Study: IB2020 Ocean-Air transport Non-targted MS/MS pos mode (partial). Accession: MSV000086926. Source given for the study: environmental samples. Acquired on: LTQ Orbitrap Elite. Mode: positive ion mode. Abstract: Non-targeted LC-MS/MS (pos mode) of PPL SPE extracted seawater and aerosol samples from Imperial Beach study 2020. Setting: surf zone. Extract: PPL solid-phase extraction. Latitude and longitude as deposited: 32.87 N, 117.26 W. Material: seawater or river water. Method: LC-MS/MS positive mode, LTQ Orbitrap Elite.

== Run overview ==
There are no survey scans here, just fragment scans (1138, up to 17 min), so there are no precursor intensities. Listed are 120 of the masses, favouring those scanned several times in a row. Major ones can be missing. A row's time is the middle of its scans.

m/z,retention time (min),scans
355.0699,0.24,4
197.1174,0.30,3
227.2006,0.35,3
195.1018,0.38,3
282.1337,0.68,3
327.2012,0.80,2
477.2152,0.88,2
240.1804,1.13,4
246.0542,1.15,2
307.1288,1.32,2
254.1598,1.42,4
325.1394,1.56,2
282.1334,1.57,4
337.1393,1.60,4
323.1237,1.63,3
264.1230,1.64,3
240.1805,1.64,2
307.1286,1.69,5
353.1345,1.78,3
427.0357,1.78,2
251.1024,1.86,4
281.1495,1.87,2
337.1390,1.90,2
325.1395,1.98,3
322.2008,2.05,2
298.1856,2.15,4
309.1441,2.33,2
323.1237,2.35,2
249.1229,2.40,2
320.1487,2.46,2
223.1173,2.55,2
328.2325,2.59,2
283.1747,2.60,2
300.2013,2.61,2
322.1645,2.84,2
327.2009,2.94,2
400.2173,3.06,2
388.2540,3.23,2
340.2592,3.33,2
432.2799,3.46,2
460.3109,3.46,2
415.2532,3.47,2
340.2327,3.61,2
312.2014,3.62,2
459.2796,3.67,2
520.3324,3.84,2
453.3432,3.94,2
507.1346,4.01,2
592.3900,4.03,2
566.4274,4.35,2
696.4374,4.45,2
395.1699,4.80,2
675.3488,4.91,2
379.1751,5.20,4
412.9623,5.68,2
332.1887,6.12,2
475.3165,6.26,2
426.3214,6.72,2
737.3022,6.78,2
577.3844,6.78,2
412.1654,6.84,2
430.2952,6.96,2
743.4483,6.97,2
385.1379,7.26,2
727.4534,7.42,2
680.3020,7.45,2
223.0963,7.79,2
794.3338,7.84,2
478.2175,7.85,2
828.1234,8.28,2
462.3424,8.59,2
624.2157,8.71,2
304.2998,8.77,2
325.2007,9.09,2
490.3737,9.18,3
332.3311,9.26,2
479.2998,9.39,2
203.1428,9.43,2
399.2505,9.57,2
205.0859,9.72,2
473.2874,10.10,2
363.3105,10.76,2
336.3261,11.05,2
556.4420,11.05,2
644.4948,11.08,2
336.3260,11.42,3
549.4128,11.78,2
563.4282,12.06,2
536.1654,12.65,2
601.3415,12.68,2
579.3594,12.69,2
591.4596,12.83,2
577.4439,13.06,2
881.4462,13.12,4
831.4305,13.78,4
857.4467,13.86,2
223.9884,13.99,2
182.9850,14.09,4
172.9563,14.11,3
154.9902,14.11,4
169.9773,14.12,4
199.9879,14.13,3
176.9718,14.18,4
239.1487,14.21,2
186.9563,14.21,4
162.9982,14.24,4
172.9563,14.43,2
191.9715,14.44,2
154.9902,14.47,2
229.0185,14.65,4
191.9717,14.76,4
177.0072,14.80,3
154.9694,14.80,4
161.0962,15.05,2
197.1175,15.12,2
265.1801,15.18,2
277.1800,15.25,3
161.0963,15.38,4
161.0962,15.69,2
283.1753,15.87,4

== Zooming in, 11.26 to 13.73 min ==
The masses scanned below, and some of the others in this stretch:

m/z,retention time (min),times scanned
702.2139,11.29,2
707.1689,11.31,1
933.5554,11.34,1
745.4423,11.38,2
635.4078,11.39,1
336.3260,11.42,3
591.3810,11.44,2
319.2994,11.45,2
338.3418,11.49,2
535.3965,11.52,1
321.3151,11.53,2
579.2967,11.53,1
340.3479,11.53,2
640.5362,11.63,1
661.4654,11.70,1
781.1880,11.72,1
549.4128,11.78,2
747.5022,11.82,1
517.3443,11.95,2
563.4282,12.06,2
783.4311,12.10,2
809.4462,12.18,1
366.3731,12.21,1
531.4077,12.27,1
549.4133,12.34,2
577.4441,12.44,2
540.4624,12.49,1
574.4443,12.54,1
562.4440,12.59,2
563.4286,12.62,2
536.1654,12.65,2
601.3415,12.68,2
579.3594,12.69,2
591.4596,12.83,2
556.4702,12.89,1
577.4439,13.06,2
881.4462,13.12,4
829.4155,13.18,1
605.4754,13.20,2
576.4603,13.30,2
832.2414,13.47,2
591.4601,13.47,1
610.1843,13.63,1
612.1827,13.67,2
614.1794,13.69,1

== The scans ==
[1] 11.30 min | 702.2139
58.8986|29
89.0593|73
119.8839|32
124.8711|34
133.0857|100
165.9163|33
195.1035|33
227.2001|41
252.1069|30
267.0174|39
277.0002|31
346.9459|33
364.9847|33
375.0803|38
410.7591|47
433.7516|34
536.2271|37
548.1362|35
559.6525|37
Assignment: Likely siloxane background ion. This scan alone may not settle the call.

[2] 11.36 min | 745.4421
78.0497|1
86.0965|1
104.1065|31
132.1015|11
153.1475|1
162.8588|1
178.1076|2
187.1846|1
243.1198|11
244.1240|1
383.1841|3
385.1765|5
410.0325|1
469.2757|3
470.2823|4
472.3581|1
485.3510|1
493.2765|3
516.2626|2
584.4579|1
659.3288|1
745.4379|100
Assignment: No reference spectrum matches. No formula scored well. By mass alone: 132.1015 C6H14NO2+, 104.1065 C5H14NO+. Possible markers: 104.1065 (choline).

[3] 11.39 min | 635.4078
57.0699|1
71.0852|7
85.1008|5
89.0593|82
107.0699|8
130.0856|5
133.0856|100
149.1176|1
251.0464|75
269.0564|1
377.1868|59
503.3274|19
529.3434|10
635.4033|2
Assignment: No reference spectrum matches. No formula scored well. By mass alone: 133.0856 C6H13O3+, 107.0699 C4H11O3+, 89.0593 C4H9O2+, 71.0852 C5H11+. Possible markers: 133.0856 (polyethylene glycol unit), 89.0593 (polyethylene glycol unit).

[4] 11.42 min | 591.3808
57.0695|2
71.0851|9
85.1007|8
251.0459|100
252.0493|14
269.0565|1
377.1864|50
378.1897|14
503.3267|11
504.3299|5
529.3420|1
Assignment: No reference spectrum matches. No formula scored well. By mass alone: 85.1007 C6H13+, 71.0851 C5H11+.

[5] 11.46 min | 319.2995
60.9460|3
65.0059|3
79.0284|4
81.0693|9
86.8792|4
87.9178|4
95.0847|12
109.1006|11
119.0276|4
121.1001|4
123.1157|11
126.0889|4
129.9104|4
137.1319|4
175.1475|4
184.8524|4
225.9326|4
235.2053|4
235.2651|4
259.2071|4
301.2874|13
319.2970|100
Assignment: Composition C22H39O+; not identified further.
Assigned peaks: 81.0693 = C6H9+; 95.0847 = C7H11+; 109.1006 = C8H13+; 121.1001 = C9H13+; 123.1157 = C9H15+; 137.1319 = C10H17+; 175.1475 = C13H19+; 235.2053 = C16H27O+ (C6H12 lost); 301.2874 = C22H37+ (H2O lost); 319.2970 = precursor

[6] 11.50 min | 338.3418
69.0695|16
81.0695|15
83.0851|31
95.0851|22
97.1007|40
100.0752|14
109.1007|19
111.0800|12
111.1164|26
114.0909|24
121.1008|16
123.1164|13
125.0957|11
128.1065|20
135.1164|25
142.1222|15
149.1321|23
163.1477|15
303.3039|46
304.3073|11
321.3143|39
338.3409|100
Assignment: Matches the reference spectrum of FA 22:1 amide: C22H43NO, ion [M+H]+. Class: fatty acid amide.
Assigned peaks: 81.0695 = C6H9+; 83.0851 = C6H11+; 95.0851 = C7H11+; 97.1007 = C7H13+; 100.0752 = C5H10NO+; 109.1007 = C8H13+; 111.0800 = C7H11O+; 111.1164 = C8H15+; 114.0909 = C6H12NO+; 121.1008 = C9H13+; 123.1164 = C9H15+; 125.0957 = C8H13O+; 128.1065 = C7H14NO+; 135.1164 = C10H15+; 142.1222 = C8H16NO+; 149.1321 = C11H17+; 163.1477 = C12H19+; 303.3039 = C22H39+ (H2O + NH3 lost); 321.3143 = C22H41O+ (NH3 lost); 338.3409 = precursor

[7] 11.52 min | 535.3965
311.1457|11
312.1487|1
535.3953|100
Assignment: Best ion formula, uncertain: C30H56NaO6+.
Assigned peaks: 311.1457 = C14H24NaO6+; 535.3953 = precursor
Candidates for C30H56O6 [M+Na]+, with the chance of each: tris(2-ethylhexyl) propane-1,2,3-tricarboxylate, CCCCC(CC)COC(=O)CC(CC(=O)OCC(CC)CCCC)C(=O)OCC(CC)CCCC (21%); CCCCC(CC)COC(=O)CC(C(=O)OCC(CC)CCCC)C(C(=O)OC)C(CC)CCCC (3%); something else (76%)

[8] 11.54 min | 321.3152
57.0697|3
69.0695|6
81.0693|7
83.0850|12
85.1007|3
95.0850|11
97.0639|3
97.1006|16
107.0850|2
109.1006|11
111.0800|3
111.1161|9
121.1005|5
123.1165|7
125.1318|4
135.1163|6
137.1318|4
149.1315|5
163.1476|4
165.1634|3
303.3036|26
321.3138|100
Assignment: Comes out with scan 6, and together they fit one molecule, C22H43NO, as [M+H]+ there and [M+H-NH3]+ here. That would make the ion C22H41O+.
Assigned peaks: 57.0697 = C4H9+; 69.0695 = C5H9+; 81.0693 = C6H9+; 83.0850 = C6H11+; 85.1007 = C6H13+; 95.0850 = C7H11+; 97.0639 = C6H9O+; 97.1006 = C7H13+; 107.0850 = C8H11+; 109.1006 = C8H13+; 111.0800 = C7H11O+; 111.1161 = C8H15+; 121.1005 = C9H13+; 123.1165 = C9H15+; 125.1318 = C9H17+; 135.1163 = C10H15+; 137.1318 = C10H17+; 149.1315 = C11H17+; 163.1476 = C12H19+; 165.1634 = C12H21+; 303.3036 = C22H39+ (H2O lost); 321.3138 = precursor

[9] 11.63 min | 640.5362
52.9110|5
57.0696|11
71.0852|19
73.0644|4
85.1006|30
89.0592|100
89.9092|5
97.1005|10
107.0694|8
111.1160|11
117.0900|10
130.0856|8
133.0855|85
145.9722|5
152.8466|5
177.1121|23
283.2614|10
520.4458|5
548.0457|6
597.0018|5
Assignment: [M+NH4]+ of C34H70O9; a weak lead is CCCCCCCCCCCCCCCCCCOCCOCCOCCOCCOCCOCCOCCOCCO or something close to it. Likely class: Organooxygen compounds.
Assigned peaks: 57.0696 = C4H9+; 71.0852 = C5H11+; 73.0644 = C4H9O+; 85.1006 = C6H13+; 97.1005 = C7H13+; 107.0694 = C4H11O3+; 111.1160 = C8H15+; 117.0900 = C6H13O2+; 283.2614 = C18H35O2+

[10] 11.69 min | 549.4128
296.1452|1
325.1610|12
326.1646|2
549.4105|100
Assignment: Best ion formula, uncertain: C31H58NaO6+. This scan alone may not settle the call.
Assigned peaks: 325.1610 = C15H26NaO6+; 549.4105 = precursor

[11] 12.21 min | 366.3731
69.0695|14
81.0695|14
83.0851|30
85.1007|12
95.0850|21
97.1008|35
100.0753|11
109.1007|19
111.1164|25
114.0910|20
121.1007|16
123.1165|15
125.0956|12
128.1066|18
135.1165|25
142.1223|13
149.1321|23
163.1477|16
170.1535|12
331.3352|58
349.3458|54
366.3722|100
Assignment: Likely formula C24H47NO ([M+H]+, ion C24H48NO+). Likely class: Fatty Acyls.
Assigned peaks: 69.0695 = C5H9+; 81.0695 = C6H9+; 83.0851 = C6H11+; 85.1007 = C6H13+; 95.0850 = C7H11+; 97.1008 = C7H13+; 100.0753 = C5H10NO+; 109.1007 = C8H13+; 111.1164 = C8H15+; 114.0910 = C6H12NO+; 121.1007 = C9H13+; 123.1165 = C9H15+; 125.0956 = C8H13O+; 128.1066 = C7H14NO+; 135.1165 = C10H15+; 142.1223 = C8H16NO+; 149.1321 = C11H17+; 163.1477 = C12H19+; 170.1535 = C10H20NO+; 331.3352 = C24H43+ (H2O + NH3 lost); 349.3458 = C24H45O+ (NH3 lost); 366.3722 = precursor

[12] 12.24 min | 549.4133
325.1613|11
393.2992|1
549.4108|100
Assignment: Best ion formula, uncertain: C31H58NaO6+. This scan alone may not settle the call.
Assigned peaks: 325.1613 = C15H26NaO6+; 393.2992 = C24H41O4+; 549.4108 = precursor

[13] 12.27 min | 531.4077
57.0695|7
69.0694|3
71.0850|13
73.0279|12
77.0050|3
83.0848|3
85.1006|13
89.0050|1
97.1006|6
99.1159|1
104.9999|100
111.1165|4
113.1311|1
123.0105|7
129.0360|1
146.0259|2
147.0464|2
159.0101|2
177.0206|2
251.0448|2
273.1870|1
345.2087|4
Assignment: Level 3: C30H58O5S | [M+H]+ | CCCCCCCCCCCCOC(=O)CCSCCC(=O)OCCCCCCC(O)CCCCC or isomer Chain, branch and double-bond positions are not determined. (Organic acids and derivatives / Carboxylic acids and derivatives).
Assigned peaks: 71.0850 = C5H11+; 73.0279 = C3H5O2+; 77.0050 = C2H5OS+; 83.0848 = C6H11+; 85.1006 = C6H13+; 89.0050 = C3H5OS+; 97.1006 = C7H13+; 99.1159 = C7H15+; 104.9999 = C3H5O2S+; 111.1165 = C8H15+; 113.1311 = C8H17+; 123.0105 = C3H7O3S+; 159.0101 = C6H7O3S+; 177.0206 = C6H9O4S+; 273.1870 = C15H29O2S+; 345.2087 = C18H33O4S+

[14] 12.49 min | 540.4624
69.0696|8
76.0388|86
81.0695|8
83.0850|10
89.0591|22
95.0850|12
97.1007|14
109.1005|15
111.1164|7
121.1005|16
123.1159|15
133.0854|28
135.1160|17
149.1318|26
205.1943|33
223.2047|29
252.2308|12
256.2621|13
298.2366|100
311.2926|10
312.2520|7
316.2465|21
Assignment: [M+H]+ of C32H61NO5; a weak lead is CC(C)CCCCCCCCCCCC(=O)OC(CCCCCCCCCC(C)C)CC(=O)NCC(=O)O or something close to it. Likely class: Carboxylic acids and derivatives.
Assigned peaks: 69.0696 = C5H9+; 76.0388 = C2H6NO2+; 81.0695 = C6H9+; 83.0850 = C6H11+; 95.0850 = C7H11+; 97.1007 = C7H13+; 109.1005 = C8H13+; 111.1164 = C8H15+; 121.1005 = C9H13+; 123.1159 = C9H15+; 135.1160 = C10H15+; 149.1318 = C11H17+; 205.1943 = C15H25+; 223.2047 = C15H27O+; 252.2308 = C16H30NO+; 256.2621 = C16H34NO+; 298.2366 = C17H32NO3+; 311.2926 = C20H39O2+; 312.2520 = C18H34NO3+; 316.2465 = C17H34NO4+
Candidates for C32H61NO5 [M+H]+, with the chance of each: CC(C)CCCCCCCCCCCC(=O)OC(CCCCCCCCCC(C)C)CC(=O)NCC(=O)O (34%); 2-(8-pentadecanoyloxypentadecanoylamino)acetic acid, CCCCCCCCCCCCCCC(=O)OC(CCCCCCC)CCCCCCC(=O)NCC(=O)O (12%); something else (54%)

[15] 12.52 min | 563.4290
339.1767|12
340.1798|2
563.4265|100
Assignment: Best ion formula, uncertain: C32H60NaO6+.
Assigned peaks: 339.1767 = C16H28NaO6+; 563.4265 = precursor

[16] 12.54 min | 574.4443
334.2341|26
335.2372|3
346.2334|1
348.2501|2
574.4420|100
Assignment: Likely formula C33H61NO5 ([M+Na]+, ion C33H61NNaO5+). Likely class: Carboxylic acids and derivatives.
Assigned peaks: 334.2341 = C18H33NNaO3+; 348.2501 = C19H35NNaO3+; 574.4420 = precursor
Candidates for C33H61NO5 [M+Na]+, with the chance of each: CC(C)CCCCCCCC=CCCC(=O)OC(CCCCCCCCCCC(C)C)CC(=O)NCC(=O)O (24%); 2-[8-[(Z)-pentadec-9-enoyl]oxyhexadecanoylamino]acetic acid, CCCCCC=CCCCCCCCC(=O)OC(CCCCCCCC)CCCCCCC(=O)NCC(=O)O (13%); something else (63%)

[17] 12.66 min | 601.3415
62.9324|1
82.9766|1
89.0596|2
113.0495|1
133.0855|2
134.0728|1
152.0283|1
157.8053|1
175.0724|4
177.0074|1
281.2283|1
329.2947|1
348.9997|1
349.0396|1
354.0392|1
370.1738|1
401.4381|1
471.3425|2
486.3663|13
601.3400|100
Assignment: Composition C36H51NaO4P+; not identified further. Another ion of the same compound would help confirm this.

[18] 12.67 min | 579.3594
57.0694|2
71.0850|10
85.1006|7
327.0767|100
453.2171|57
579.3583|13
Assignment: Likely formula C36H51O4P ([M+H]+, ion C36H52O4P+). Likely class: Organic phosphoric acids and derivatives.
Assigned peaks: 71.0850 = C5H11+; 85.1006 = C6H13+; 327.0767 = C18H16O4P+; 453.2171 = C27H34O4P+; 579.3583 = precursor
Candidates for C36H51O4P [M+H]+, with the chance of each: bis(4-nonylphenyl) phenyl phosphate, CCCCCCCCCc1ccc(OP(=O)(Oc2ccccc2)Oc2ccc(CCCCCCCCC)cc2)cc1 (5%); bis(2-nonylphenyl) phenyl phosphate, CCCCCCCCCc1ccccc1OP(=O)(Oc1ccccc1)Oc1ccccc1CCCCCCCCC (5%); something else (90%)

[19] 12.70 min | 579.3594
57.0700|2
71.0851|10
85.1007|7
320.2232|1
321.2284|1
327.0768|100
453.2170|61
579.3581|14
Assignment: Likely formula C36H51O4P ([M+H]+, ion C36H52O4P+). Likely class: Organic phosphoric acids and derivatives.
Assigned peaks: 71.0851 = C5H11+; 85.1007 = C6H13+; 327.0768 = C18H16O4P+; 453.2170 = C27H34O4P+; 579.3581 = precursor
Candidates for C36H51O4P [M+H]+, with the chance of each: bis(4-nonylphenyl) phenyl phosphate, CCCCCCCCCc1ccc(OP(=O)(Oc2ccccc2)Oc2ccc(CCCCCCCCC)cc2)cc1 (5%); bis(2-nonylphenyl) phenyl phosphate, CCCCCCCCCc1ccccc1OP(=O)(Oc1ccccc1)Oc1ccccc1CCCCCCCCC (5%); something else (90%)

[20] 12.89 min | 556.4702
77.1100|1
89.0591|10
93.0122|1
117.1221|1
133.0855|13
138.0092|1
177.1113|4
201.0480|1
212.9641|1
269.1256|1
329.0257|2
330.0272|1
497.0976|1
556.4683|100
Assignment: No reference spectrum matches. No formula scored well. By mass alone: 133.0855 C6H13O3+, 89.0591 C4H9O2+. Possible markers: 133.0855 (polyethylene glycol unit), 89.0591 (polyethylene glycol unit).

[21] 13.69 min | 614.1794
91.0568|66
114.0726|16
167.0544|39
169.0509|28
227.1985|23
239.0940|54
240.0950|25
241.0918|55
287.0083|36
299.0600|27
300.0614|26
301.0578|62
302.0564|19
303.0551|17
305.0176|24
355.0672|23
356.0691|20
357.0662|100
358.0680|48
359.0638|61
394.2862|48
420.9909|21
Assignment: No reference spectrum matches. No formula scored well.

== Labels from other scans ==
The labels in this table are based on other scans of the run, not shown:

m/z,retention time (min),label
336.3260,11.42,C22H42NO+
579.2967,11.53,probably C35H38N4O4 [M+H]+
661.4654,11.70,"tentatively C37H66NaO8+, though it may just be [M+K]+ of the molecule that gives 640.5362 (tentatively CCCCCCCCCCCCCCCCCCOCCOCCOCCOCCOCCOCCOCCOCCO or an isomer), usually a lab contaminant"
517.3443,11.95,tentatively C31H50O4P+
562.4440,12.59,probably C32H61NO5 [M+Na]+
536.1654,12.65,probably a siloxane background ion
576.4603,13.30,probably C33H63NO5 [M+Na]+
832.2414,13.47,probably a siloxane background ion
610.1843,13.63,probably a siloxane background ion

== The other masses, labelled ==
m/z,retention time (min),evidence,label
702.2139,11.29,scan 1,probably a siloxane background ion
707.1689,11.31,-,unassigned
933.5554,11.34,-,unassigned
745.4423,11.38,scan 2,unassigned
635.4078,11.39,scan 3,unassigned
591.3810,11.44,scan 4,unassigned
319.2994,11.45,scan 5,C22H39O+
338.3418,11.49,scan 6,"putatively FA 22:1 amide, C22H43NO [M+H]+, usually a lab contaminant"
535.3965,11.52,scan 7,tentatively C30H56NaO6+
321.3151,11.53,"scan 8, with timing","probably [M+H-NH3]+ of the molecule that gives 338.3418 (putatively FA 22:1 amide), usually a lab contaminant"
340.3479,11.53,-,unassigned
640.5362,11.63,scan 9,"tentatively CCCCCCCCCCCCCCCCCCOCCOCCOCCOCCOCCOCCOCCOCCO or an isomer, C34H70O9 [M+NH4]+, usually a lab contaminant"
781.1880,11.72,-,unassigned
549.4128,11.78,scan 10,tentatively C31H58NaO6+
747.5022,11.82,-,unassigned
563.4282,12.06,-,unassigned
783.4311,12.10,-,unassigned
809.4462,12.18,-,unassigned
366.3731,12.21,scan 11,probably C24H47NO [M+H]+
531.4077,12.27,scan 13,"tentatively CCCCCCCCCCCCOC(=O)CCSCCC(=O)OCCCCCCC(O)CCCCC or an isomer, C30H58O5S [M+H]+, usually a lab contaminant"
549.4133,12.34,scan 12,tentatively C31H58NaO6+
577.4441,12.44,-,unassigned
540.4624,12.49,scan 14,"tentatively CC(C)CCCCCCCCCCCC(=O)OC(CCCCCCCCCC(C)C)CC(=O)NCC(=O)O or an isomer, C32H61NO5 [M+H]+"
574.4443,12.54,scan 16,probably C33H61NO5 [M+Na]+
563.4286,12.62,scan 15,tentatively C32H60NaO6+
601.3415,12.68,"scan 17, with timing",probably [M+Na]+ of the molecule that gives 579.3594 (C36H51O4P)
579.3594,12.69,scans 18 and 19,probably C36H51O4P [M+H]+
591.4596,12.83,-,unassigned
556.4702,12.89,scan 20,unassigned
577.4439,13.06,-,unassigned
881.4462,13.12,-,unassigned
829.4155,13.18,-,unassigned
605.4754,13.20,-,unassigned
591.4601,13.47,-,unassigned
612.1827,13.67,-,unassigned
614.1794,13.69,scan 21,unassigned

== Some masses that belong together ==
- At 11.49 min, 2 masses probably come from one molecule, putatively FA 22:1 amide (C22H43NO), usually a lab contaminant: 338.3418 [M+H]+ and 321.3151 [M+H-NH3]+.
- At 12.69 min, 2 masses probably come from one molecule, C36H51O4P: 579.3594 [M+H]+ and 601.3415 [M+Na]+.